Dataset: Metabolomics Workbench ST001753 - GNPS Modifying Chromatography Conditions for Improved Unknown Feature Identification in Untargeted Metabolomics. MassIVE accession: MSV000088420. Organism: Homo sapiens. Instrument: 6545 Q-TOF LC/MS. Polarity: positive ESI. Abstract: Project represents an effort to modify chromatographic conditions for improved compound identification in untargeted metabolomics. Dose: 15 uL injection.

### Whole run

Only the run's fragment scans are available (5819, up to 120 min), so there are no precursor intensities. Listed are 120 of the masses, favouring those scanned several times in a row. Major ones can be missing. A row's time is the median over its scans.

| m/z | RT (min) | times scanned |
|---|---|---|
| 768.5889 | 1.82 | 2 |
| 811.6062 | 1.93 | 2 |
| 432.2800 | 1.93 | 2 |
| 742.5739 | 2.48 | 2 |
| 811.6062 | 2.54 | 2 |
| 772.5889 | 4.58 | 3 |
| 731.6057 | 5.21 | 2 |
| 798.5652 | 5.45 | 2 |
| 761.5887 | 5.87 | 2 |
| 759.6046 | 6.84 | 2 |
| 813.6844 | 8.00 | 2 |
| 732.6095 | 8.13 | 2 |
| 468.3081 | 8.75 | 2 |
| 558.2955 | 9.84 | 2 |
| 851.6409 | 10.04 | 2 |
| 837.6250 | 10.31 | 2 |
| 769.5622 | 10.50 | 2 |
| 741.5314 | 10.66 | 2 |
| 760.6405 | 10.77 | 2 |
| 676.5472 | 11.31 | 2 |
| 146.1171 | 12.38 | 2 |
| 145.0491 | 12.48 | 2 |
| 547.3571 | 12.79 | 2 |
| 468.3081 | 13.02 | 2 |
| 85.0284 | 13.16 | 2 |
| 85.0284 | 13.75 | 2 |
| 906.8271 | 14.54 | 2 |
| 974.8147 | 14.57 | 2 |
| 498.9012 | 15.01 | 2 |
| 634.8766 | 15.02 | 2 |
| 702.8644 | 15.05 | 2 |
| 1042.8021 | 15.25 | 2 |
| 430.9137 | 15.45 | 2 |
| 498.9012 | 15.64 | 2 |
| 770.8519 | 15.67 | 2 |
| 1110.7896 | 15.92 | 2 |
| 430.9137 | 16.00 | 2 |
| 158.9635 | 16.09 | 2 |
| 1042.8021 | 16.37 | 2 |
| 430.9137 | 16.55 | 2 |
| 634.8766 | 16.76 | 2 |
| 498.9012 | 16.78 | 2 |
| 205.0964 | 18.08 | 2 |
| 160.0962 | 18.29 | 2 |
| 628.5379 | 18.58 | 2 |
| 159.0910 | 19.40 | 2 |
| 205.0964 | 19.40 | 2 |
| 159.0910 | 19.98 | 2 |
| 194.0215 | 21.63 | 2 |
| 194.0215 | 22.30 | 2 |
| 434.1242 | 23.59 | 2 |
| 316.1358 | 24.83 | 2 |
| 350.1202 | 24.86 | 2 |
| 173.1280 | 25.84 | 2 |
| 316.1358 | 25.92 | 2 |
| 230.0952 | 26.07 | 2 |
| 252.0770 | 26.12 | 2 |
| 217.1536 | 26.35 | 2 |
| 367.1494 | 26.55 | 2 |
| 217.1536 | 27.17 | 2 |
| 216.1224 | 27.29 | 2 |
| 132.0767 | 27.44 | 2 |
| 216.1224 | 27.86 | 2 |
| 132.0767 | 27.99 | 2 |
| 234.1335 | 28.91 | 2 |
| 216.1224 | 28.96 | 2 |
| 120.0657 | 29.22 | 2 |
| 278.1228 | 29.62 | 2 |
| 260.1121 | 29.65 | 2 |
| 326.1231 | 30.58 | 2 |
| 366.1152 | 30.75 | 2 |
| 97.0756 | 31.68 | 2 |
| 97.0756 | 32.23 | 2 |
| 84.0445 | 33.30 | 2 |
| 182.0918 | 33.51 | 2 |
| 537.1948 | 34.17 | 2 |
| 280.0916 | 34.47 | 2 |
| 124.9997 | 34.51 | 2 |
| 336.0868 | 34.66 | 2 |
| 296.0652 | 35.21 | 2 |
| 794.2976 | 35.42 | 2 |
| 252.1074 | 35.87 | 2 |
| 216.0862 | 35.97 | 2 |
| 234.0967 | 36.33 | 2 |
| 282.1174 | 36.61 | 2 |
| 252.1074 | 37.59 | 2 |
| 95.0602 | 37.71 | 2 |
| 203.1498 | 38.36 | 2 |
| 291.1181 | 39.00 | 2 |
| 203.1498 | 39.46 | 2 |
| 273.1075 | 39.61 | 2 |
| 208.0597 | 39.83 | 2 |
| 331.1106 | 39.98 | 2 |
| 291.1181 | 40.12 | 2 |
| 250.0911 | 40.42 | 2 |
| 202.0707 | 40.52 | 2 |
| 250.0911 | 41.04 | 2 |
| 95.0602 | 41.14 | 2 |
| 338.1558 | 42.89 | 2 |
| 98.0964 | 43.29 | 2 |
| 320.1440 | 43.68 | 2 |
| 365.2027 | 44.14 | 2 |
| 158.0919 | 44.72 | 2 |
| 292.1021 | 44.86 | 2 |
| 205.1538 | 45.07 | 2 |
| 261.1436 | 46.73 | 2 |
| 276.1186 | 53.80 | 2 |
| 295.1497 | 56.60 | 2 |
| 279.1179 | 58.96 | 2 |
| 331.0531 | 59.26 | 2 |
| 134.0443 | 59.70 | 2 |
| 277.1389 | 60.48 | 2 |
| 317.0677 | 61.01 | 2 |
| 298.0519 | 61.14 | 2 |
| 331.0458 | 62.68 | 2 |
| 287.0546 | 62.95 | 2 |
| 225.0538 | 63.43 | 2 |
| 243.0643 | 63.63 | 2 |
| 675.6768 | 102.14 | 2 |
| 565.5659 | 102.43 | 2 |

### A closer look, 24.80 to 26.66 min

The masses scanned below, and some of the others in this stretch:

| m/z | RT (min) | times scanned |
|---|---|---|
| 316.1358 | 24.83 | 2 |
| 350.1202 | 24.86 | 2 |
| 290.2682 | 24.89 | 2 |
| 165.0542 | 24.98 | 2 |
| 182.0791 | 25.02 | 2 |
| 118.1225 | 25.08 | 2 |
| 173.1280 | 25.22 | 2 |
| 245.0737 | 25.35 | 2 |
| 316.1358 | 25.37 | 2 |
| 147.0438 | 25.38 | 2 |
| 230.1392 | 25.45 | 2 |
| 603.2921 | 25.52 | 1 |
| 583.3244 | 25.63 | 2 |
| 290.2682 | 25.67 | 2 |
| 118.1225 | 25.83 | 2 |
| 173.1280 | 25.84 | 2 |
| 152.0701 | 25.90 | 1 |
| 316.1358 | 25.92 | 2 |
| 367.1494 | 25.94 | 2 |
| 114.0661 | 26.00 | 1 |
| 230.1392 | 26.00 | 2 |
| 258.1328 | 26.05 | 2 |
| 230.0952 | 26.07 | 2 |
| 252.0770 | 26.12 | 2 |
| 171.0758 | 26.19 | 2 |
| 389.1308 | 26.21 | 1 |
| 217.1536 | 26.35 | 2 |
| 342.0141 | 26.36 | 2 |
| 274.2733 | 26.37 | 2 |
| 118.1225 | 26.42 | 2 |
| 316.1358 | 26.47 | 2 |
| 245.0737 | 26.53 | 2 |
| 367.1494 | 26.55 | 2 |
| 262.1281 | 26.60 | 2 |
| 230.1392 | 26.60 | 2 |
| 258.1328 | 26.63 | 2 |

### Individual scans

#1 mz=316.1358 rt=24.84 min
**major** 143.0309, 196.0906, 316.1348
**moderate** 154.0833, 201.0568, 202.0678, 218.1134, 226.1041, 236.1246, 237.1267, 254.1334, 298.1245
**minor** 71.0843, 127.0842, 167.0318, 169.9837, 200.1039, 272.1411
C12H23NNaO7+; most likely C12H23NO7 as [M+Na]+. No structure assigned. Class: Carboxylic acids and derivatives.
Structure candidates for C12H23NO7 [M+Na]+, most likely first: CC(C)CC(NC(C=O)C(O)C(O)C(O)CO)C(=O)O (0.09) | CCC(C)C(NC(C=O)C(O)C(O)C(O)CO)C(=O)O (in silico) (0.08) | something else (0.83)
Peak formulas, by exact mass: 316.1348 C12H23NNaO7+ (precursor) | 298.1245 C12H21NNaO6+ loss of H2O | 236.1246 C11H19NNaO3+ loss of CH4O4 | 226.1041 C9H17NNaO4+ loss of C3H6O3 | 202.0678 C6H13NNaO5+ loss of C6H10O2 | 167.0318 C6H8NaO4+ loss of C6H15NO3 | 154.0833 C6H13NNaO2+ loss of C6H10O5 | 143.0309 C4H8NaO4+ loss of C8H15NO3

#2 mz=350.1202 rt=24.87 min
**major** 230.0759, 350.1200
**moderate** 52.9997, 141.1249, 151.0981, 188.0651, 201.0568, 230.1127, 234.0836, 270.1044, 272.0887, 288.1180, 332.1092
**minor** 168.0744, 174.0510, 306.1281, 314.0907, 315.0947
C15H21NNaO7+; most likely C15H21NO7 as [M+Na]+. No structure assigned.
Structure candidates for C15H21NO7 [M+Na]+, most likely first: O=CC(NC(Cc1ccccc1)C(=O)O)C(O)C(O)C(O)CO (0.20) | something else (0.80)
Peak formulas, by exact mass: 350.1200 C15H21NNaO7+ (precursor) | 332.1092 C15H19NNaO6+ loss of H2O | 272.0887 C13H15NNaO4+ loss of C2H6O3 | 151.0981 C9H13NO+• | 52.9997 CH2NaO+

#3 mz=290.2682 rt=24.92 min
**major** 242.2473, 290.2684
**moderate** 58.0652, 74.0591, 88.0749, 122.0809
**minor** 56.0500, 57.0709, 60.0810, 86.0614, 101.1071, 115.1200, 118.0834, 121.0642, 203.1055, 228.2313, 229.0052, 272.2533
[M+H]+ of C16H35NO3; a weak lead is N,N-bis(2-hydroxyethyl)dodecan-1-amine oxide, CCCCCCCCCCCC[N+]([O-])(CCO)CCO or something close to it.
Structure candidates for C16H35NO3 [M+H]+, most likely first: N,N-bis(2-hydroxyethyl)dodecan-1-amine oxide, CCCCCCCCCCCC[N+]([O-])(CCO)CCO (0.30) | something else (0.70)
Peak formulas, by exact mass: 290.2684 C16H36NO3+ (precursor) | 242.2473 C15H32NO+ loss of CH4O2 | 228.2313 C14H30NO+ loss of C2H6O2 | 122.0809 C4H12NO3+ loss of C12H24 | 88.0749 C4H10NO+ | 74.0591 C3H8NO+ | 60.0810 C3H10N+ | 58.0652 C3H8N+ | 57.0709 C4H9+

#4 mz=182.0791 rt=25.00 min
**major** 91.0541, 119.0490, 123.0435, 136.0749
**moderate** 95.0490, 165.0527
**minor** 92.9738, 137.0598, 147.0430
Neutral losses: CH2O2 to 136.0749. Fragments with one fitting formula: 91.0541 C7H7+. Commonly read as 91.0541 (benzyl or tropylium), though other structures fit. No formula scored well. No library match.

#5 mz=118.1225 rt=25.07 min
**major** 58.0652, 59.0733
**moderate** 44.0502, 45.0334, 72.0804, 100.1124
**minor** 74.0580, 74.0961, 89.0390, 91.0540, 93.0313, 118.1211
[M+H]+ of C6H15NO, probably N,N-Diethylethanolamine, CCN(CC)CCO.
Structure candidates for C6H15NO [M+H]+, most likely first: N,N-Diethylethanolamine, CCN(CC)CCO (0.80) | something else (0.20)
Peak formulas, by exact mass: 100.1124 C6H14N+ loss of H2O | 72.0804 C4H10N+ loss of C2H6O | 58.0652 C3H8N+ loss of C3H8O | 45.0334 C2H5O+ loss of C4H11N | 44.0502 C2H6N+ loss of C4H10O

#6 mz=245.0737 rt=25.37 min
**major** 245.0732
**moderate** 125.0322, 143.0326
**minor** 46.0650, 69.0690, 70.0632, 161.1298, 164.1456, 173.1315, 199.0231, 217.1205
Tentatively Antibiotic SF 1933, NC(=O)NC(C=O)C(O)C(O)C(O)CO (C7H14N2O6, [M+Na]+).

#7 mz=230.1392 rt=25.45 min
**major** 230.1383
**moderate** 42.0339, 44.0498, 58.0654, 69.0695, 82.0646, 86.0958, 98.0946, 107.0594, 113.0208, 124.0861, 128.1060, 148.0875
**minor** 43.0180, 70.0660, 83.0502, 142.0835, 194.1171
The ion is C12H16N5+. This scan alone may not settle the call.
Peak formulas, by exact mass: 230.1383 C12H16N5+ (precursor) | 148.0875 C8H10N3+ loss of C4H6N2 | 124.0861 C6H10N3+ loss of C6H6N2 | 107.0594 C6H7N2+ loss of C6H9N3 | 86.0958 C5H12N+ loss of C7H4N4 | 82.0646 C5H8N+ loss of C7H8N4 | 70.0660 C4H8N+ loss of C8H8N4 | 69.0695 C5H9+ loss of C7H7N5 | 58.0654 C3H8N+ loss of C9H8N4 | 44.0498 C2H6N+ loss of C10H10N4 | 42.0339 C2H4N+ loss of C10H12N4

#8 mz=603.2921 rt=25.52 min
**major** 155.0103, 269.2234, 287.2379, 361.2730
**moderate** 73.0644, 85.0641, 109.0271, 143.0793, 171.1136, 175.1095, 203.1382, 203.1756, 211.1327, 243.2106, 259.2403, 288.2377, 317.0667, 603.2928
Probably LPI 20:4, C29H49O12P, as [M+H-H2O]+.
Peak formulas, by exact mass: 603.2928 C29H48O11P+ (precursor) | 361.2730 C23H37O3+ | 317.0667 C16H13O7+ | 287.2379 C20H31O+ | 259.2403 C19H31+ | 243.2106 C18H27+ | 211.1327 C12H19O3+ | 155.0103 C3H8O5P+ | 85.0641 C5H9O+ | 73.0644 C4H9O+

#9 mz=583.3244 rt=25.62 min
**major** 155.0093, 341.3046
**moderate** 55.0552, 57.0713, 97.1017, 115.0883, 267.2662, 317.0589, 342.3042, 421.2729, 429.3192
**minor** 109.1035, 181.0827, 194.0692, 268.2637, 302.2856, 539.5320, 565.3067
Tentatively the lipid LPI 18:0 (C27H53O12P, [M+H-H2O]+).
Peak formulas, by exact mass: 429.3192 C24H45O6+ loss of C3H7O5P | 421.2729 C21H42O6P+ loss of C6H10O5 | 341.3046 C21H41O3+ | 267.2662 C18H35O+ | 155.0093 C3H8O5P+ | 97.1017 C7H13+ | 55.0552 C4H7+

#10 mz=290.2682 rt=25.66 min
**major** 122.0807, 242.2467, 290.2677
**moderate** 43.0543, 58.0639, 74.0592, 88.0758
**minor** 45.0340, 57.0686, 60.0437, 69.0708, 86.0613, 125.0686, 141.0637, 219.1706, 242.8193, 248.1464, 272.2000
[M+H]+ of C16H35NO3; a weak lead is N,N-bis(2-hydroxyethyl)dodecan-1-amine oxide, CCCCCCCCCCCC[N+]([O-])(CCO)CCO or something close to it.
Peak formulas, by exact mass: 290.2677 C16H36NO3+ (precursor) | 242.2467 C15H32NO+ loss of CH4O2 | 122.0807 C4H12NO3+ loss of C12H24 | 88.0758 C4H10NO+ | 74.0592 C3H8NO+ | 60.0437 C2H6NO+ | 43.0543 C3H7+

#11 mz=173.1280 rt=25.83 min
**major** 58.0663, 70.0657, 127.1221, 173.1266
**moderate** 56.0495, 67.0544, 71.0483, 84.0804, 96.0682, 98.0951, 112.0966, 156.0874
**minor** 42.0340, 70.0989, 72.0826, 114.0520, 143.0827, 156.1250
C8H17N2O2+; most likely C8H16N2O2 as [M+H]+. No structure assigned.

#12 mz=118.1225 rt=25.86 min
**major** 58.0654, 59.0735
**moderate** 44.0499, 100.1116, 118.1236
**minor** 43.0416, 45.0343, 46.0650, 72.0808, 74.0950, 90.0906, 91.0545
[M+H]+ of C6H15NO, probably N,N-Diethylethanolamine, CCN(CC)CCO.
Structure candidates for C6H15NO [M+H]+, most likely first: N,N-Diethylethanolamine, CCN(CC)CCO (0.80) | something else (0.20)
Peak formulas, by exact mass: 118.1236 C6H16NO+ (precursor) | 100.1116 C6H14N+ loss of H2O | 72.0808 C4H10N+ loss of C2H6O | 58.0654 C3H8N+ loss of C3H8O | 46.0650 C2H8N+ loss of C4H8O | 45.0343 C2H5O+ loss of C4H11N | 44.0499 C2H6N+ loss of C4H10O

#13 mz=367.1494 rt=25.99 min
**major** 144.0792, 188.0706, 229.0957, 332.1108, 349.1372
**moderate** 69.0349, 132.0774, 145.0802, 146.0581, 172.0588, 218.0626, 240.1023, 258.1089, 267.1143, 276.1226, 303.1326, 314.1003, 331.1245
[M+H]+ of C17H22N2O7; probably 1-beta-D-Glucopyranosyl-L-tryptophan, NC(Cc1cn(C2OC(CO)C(O)C(O)C2O)c2ccccc12)C(=O)O or a near isomer.
Peak formulas, by exact mass: 349.1372 C17H21N2O6+ loss of H2O | 332.1108 C17H18NO6+ loss of H2O + NH3 | 314.1003 C17H16NO5+ loss of 2 H2O + NH3 | 303.1326 C16H19N2O4+ loss of CH2O2 + H2O | 276.1226 C15H18NO4+ loss of C2H5NO3 | 267.1143 C16H15N2O2+ | 258.1089 C12H18O6+• | 240.1023 C15H14NO2+ | 229.0957 C13H13N2O2+ loss of C4H10O5 | 188.0706 C11H10NO2+ loss of C6H13NO5

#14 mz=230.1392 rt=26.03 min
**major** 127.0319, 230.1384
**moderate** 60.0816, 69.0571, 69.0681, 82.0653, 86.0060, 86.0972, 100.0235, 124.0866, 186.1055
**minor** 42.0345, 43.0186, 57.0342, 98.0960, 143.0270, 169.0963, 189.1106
Best ion formula, uncertain: C12H16N5+. This scan alone may not settle the call.

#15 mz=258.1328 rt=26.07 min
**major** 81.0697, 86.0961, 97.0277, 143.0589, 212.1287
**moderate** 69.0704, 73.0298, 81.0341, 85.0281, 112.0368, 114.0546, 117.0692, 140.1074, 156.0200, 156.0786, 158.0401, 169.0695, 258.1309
C12H20NO5+; most likely C12H19NO5 as [M+H]+. No structure assigned.
Peak formulas, by exact mass: 258.1309 C12H20NO5+ (precursor) | 212.1287 C11H18NO3+ loss of CH2O2 | 140.1074 C8H14NO+ loss of C4H6O4 | 117.0692 C9H9+ | 114.0546 C5H8NO2+ loss of C7H12O3 | 97.0277 C5H5O2+ loss of C7H15NO3 | 86.0961 C5H12N+ loss of C7H8O5 | 85.0281 C4H5O2+ loss of C8H15NO3 | 81.0697 C6H9+ loss of C6H11NO5 | 81.0341 C5H5O+ loss of C7H15NO4 | 69.0704 C5H9+ loss of C7H11NO5

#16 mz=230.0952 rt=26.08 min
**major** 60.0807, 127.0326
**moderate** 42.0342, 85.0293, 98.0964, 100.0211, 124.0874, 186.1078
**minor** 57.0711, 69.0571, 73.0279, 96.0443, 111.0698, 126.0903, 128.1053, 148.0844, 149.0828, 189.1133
[M+H]+ of C9H15N3O2S. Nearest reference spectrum Ergothioneine, [N+](C)(C)(C)C(Cc1cnc([S-])[nH]1)C(=O)O; the fit is partial, so an isomer is as likely.
Peak formulas, by exact mass: 127.0326 C5H7N2S+ loss of C4H9NO2 | 100.0211 C4H6NS+ loss of C5H10N2O2 | 60.0807 C3H10N+ loss of C6H6N2O2S | 42.0342 C2H4N+ loss of C7H12N2O2S

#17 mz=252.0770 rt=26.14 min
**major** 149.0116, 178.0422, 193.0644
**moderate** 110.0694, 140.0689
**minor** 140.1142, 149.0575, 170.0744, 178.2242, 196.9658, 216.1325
Comes out with scan 16, and the two masses fit one molecule, C9H15N3O2S, as [M+H]+ there and [M+Na]+ here. [M+Na]+ of C9H15N3O2S, probably Ergothioneine, C[N+](C)(C)C(Cc1cnc([S-])[nH]1)C(=O)O. Class: Carboxylic acids and derivatives. This ion alone may not settle the call.
Peak formulas, by exact mass: 170.0744 C7H12N3S+ loss of C2H3NaO2 | 140.0689 C5H11NNaO2+ (*C(C(=O)O)[N+](C)(C)C) | 110.0694 C3H9N3Na+ loss of C6H6O2S

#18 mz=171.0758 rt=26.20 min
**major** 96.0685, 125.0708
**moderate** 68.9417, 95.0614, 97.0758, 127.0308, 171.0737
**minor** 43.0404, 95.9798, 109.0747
Tentatively 1-methyl-5-imidazolelactic acid, Cn1cncc1CC(O)C(=O)O (C7H10N2O3, [M+H]+). Class: Azoles.
Structure candidates for C7H10N2O3 [M+H]+, most likely first: 1-methyl-5-imidazolelactic acid, Cn1cncc1CC(O)C(=O)O (0.61) | 2-hydroxy-3-(1-methylimidazol-4-yl)propanoic acid, Cn1cnc(CC(O)C(=O)O)c1 (0.07) | something else (0.32)
Peak formulas, by exact mass: 125.0708 C6H9N2O+ loss of CH2O2 | 97.0758 C5H9N2+ loss of C2H2O3 | 95.0614 C5H7N2+ loss of C2H4O3

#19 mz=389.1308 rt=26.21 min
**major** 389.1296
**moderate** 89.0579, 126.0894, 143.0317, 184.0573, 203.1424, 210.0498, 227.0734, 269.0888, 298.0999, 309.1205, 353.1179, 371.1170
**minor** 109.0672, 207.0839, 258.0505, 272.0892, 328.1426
C17H22N2NaO7+; most likely C17H22N2O7 as [M+Na]+. No structure assigned. This ion alone may not settle the call.
Peak formulas, by exact mass: 389.1296 C17H22N2NaO7+ (precursor) | 309.1205 C16H18N2NaO3+ loss of CH4O4 | 272.0892 C13H15NNaO4+ loss of C4H7NO3 | 269.0888 C13H14N2NaO3+ loss of C4H8O4 | 203.1424 C14H19O+ loss of C3H3N2NaO6 | 184.0573 C6H11NNaO4+ | 143.0317 C4H8NaO4+ | 126.0894 C5H13NNaO+

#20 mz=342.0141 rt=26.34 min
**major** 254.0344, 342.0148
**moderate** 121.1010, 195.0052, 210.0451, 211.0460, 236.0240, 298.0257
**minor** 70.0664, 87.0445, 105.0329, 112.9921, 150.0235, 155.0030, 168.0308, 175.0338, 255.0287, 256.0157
Neutral losses: CO2 to 298.0257. Fragments with one fitting formula: 121.1010 C9H13+, 87.0445 C4H7O2+. No formula scored well. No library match.

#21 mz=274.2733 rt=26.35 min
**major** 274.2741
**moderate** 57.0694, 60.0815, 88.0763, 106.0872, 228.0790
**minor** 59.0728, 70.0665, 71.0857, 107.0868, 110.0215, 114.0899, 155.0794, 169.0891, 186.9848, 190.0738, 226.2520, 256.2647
[M+H]+ of C16H35NO2; a weak lead is Lauryldiethanolamine, CCCCCCCCCCCCN(CCO)CCO or something close to it.
Peak formulas, by exact mass: 274.2741 C16H36NO2+ (precursor) | 256.2647 C16H34NO+ loss of H2O | 226.2520 C15H32N+ loss of CH4O2 | 106.0872 C4H12NO2+ loss of C12H24 | 88.0763 C4H10NO+ loss of C12H26O | 71.0857 C5H11+ | 60.0815 C3H10N+ | 57.0694 C4H9+

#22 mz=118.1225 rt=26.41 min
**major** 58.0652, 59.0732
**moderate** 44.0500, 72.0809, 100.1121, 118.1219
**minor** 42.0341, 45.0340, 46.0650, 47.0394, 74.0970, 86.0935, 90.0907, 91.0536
[M+H]+ of C6H15NO, probably N,N-Diethylethanolamine, CCN(CC)CCO.
Structure candidates for C6H15NO [M+H]+, most likely first: N,N-Diethylethanolamine, CCN(CC)CCO (0.80) | something else (0.20)
Peak formulas, by exact mass: 118.1219 C6H16NO+ (precursor) | 100.1121 C6H14N+ loss of H2O | 74.0970 C4H12N+ loss of C2H4O | 72.0809 C4H10N+ loss of C2H6O | 58.0652 C3H8N+ loss of C3H8O | 46.0650 C2H8N+ loss of C4H8O | 45.0340 C2H5O+ loss of C4H11N | 44.0500 C2H6N+ loss of C4H10O

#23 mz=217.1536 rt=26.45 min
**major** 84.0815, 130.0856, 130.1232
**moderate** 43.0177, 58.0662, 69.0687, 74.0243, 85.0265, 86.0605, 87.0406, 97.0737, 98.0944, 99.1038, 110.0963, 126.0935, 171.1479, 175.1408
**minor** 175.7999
C10H21N2O3+; most likely C10H20N2O3 as [M+H]+. No structure assigned. Class: Carboxylic acids and derivatives.
Peak formulas, by exact mass: 171.1479 C9H19N2O+ loss of CH2O2 | 130.1232 C7H16NO+ loss of C3H5NO2 | 130.0856 C6H12NO2+ loss of C4H9NO | 110.0963 C7H12N+ loss of C3H9NO3 | 86.0605 C4H8NO+ loss of C6H13NO2 | 84.0815 C5H10N+ loss of C5H11NO3 | 74.0243 C2H4NO2+ loss of C8H17NO | 69.0687 C5H9+ loss of C5H12N2O3 | 58.0662 C3H8N+ loss of C7H13NO3 | 43.0177 C2H3O+ loss of C8H18N2O2

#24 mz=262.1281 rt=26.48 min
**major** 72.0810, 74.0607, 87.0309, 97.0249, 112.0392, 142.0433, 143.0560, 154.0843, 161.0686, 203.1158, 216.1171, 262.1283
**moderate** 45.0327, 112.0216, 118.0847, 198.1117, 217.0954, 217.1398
The ion is C11H20NO6+. This scan alone may not settle the call.

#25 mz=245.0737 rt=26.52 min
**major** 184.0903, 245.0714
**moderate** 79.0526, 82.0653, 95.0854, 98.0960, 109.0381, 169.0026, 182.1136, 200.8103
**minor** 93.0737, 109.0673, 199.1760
No formula scored well. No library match.

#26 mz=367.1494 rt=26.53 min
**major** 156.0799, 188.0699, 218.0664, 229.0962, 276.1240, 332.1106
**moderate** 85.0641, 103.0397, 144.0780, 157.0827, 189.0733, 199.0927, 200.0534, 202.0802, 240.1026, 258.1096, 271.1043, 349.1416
Best ion formula, uncertain: C17H23N2O7+.
Peak formulas, by exact mass: 349.1416 C17H21N2O6+ loss of H2O | 332.1106 C17H18NO6+ loss of H2O + NH3 | 276.1240 C15H18NO4+ loss of C2H5NO3 | 271.1043 C12H17NO6+• | 258.1096 C12H18O6+• | 240.1026 C15H14NO2+ | 229.0962 C13H13N2O2+ loss of C4H10O5 | 218.0664 C8H12NO6+ loss of C9H11NO | 199.0927 C5H15N2O6+ loss of C12H8O | 188.0699 C11H10NO2+ loss of C6H13NO5 | 156.0799 C11H10N+ | 103.0397 C4H7O3+ | 85.0641 C5H9O+

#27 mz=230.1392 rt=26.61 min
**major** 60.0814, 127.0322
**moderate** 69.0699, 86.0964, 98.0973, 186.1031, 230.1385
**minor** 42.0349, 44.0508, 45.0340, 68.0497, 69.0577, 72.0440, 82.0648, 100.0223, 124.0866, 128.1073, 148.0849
Best ion formula, uncertain: C12H16N5+.

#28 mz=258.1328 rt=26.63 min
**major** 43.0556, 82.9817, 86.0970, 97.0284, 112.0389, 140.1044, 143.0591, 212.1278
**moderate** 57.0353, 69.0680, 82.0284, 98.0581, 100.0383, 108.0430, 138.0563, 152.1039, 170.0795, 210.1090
Best ion formula, uncertain: C12H20NO5+.

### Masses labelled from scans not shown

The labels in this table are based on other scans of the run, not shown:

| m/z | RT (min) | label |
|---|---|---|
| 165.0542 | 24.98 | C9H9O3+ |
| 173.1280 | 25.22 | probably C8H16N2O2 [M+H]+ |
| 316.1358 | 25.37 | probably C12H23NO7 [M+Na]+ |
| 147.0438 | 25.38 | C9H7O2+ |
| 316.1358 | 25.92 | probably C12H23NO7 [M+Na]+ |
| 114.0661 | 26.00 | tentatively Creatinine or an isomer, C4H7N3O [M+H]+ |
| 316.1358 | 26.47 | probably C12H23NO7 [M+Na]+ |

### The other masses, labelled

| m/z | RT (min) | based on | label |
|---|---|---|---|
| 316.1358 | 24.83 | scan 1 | probably C12H23NO7 [M+Na]+ |
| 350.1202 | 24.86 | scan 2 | probably C15H21NO7 [M+Na]+ |
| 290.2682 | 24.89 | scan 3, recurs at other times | tentatively N,N-bis(2-hydroxyethyl)dodecan-1-amine oxide or an isomer, C16H35NO3 [M+H]+, usually a lab contaminant (perhaps background, or a peak's tail) |
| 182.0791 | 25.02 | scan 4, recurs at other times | no label (perhaps background, or a peak's tail) |
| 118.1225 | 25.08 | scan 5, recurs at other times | likely N,N-Diethylethanolamine, C6H15NO [M+H]+, usually a lab contaminant (perhaps background, or a peak's tail) |
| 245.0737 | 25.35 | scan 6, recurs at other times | tentatively Antibiotic SF 1933, C7H14N2O6 [M+Na]+ (perhaps background, or a peak's tail) |
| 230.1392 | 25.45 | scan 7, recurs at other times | probably C12H16N5+ (perhaps background, or a peak's tail) |
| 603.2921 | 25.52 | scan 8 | likely LPI 20:4, C29H49O12P [M+H-H2O]+ |
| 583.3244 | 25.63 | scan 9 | tentatively LPI 18:0, C27H53O12P [M+H-H2O]+ |
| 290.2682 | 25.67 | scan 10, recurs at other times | tentatively N,N-bis(2-hydroxyethyl)dodecan-1-amine oxide or an isomer, C16H35NO3 [M+H]+, usually a lab contaminant (perhaps background, or a peak's tail) |
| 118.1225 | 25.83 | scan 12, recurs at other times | likely N,N-Diethylethanolamine, C6H15NO [M+H]+, usually a lab contaminant (perhaps background, or a peak's tail) |
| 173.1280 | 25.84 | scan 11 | probably C8H16N2O2 [M+H]+ |
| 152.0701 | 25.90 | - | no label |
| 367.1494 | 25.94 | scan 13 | likely 1-beta-D-Glucopyranosyl-L-tryptophan or an isomer, C17H22N2O7 [M+H]+ |
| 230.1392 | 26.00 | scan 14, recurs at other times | tentatively C12H16N5+ (perhaps background, or a peak's tail) |
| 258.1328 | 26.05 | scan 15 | probably C12H19NO5 [M+H]+ |
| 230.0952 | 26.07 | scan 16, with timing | probably [M+H]+ of the molecule that gives 252.0770 (likely Ergothioneine) |
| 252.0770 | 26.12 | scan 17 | likely Ergothioneine, C9H15N3O2S [M+Na]+ |
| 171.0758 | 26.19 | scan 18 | tentatively 1-methyl-5-imidazolelactic acid, C7H10N2O3 [M+H]+ |
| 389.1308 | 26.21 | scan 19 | probably C17H22N2O7 [M+Na]+ |
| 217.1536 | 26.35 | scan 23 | probably C10H20N2O3 [M+H]+ |
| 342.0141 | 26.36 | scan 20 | no label |
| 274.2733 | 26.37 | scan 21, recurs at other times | tentatively Lauryldiethanolamine or an isomer, C16H35NO2 [M+H]+, usually a lab contaminant (perhaps background, or a peak's tail) |
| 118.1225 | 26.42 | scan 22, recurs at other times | likely N,N-Diethylethanolamine, C6H15NO [M+H]+, usually a lab contaminant (perhaps background, or a peak's tail) |
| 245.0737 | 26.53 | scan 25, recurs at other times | no label (perhaps background, or a peak's tail) |
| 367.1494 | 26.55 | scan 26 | tentatively C17H23N2O7+ |
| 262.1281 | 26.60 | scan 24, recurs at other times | probably C11H20NO6+ (perhaps background, or a peak's tail) |
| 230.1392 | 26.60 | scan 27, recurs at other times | tentatively C12H16N5+ (perhaps background, or a peak's tail) |
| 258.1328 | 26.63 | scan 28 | tentatively C12H20NO5+ |

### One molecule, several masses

- At 26.12 min, 2 masses probably come from one molecule, likely Ergothioneine (C9H15N3O2S): 252.0770 [M+Na]+ and 230.0952 [M+H]+.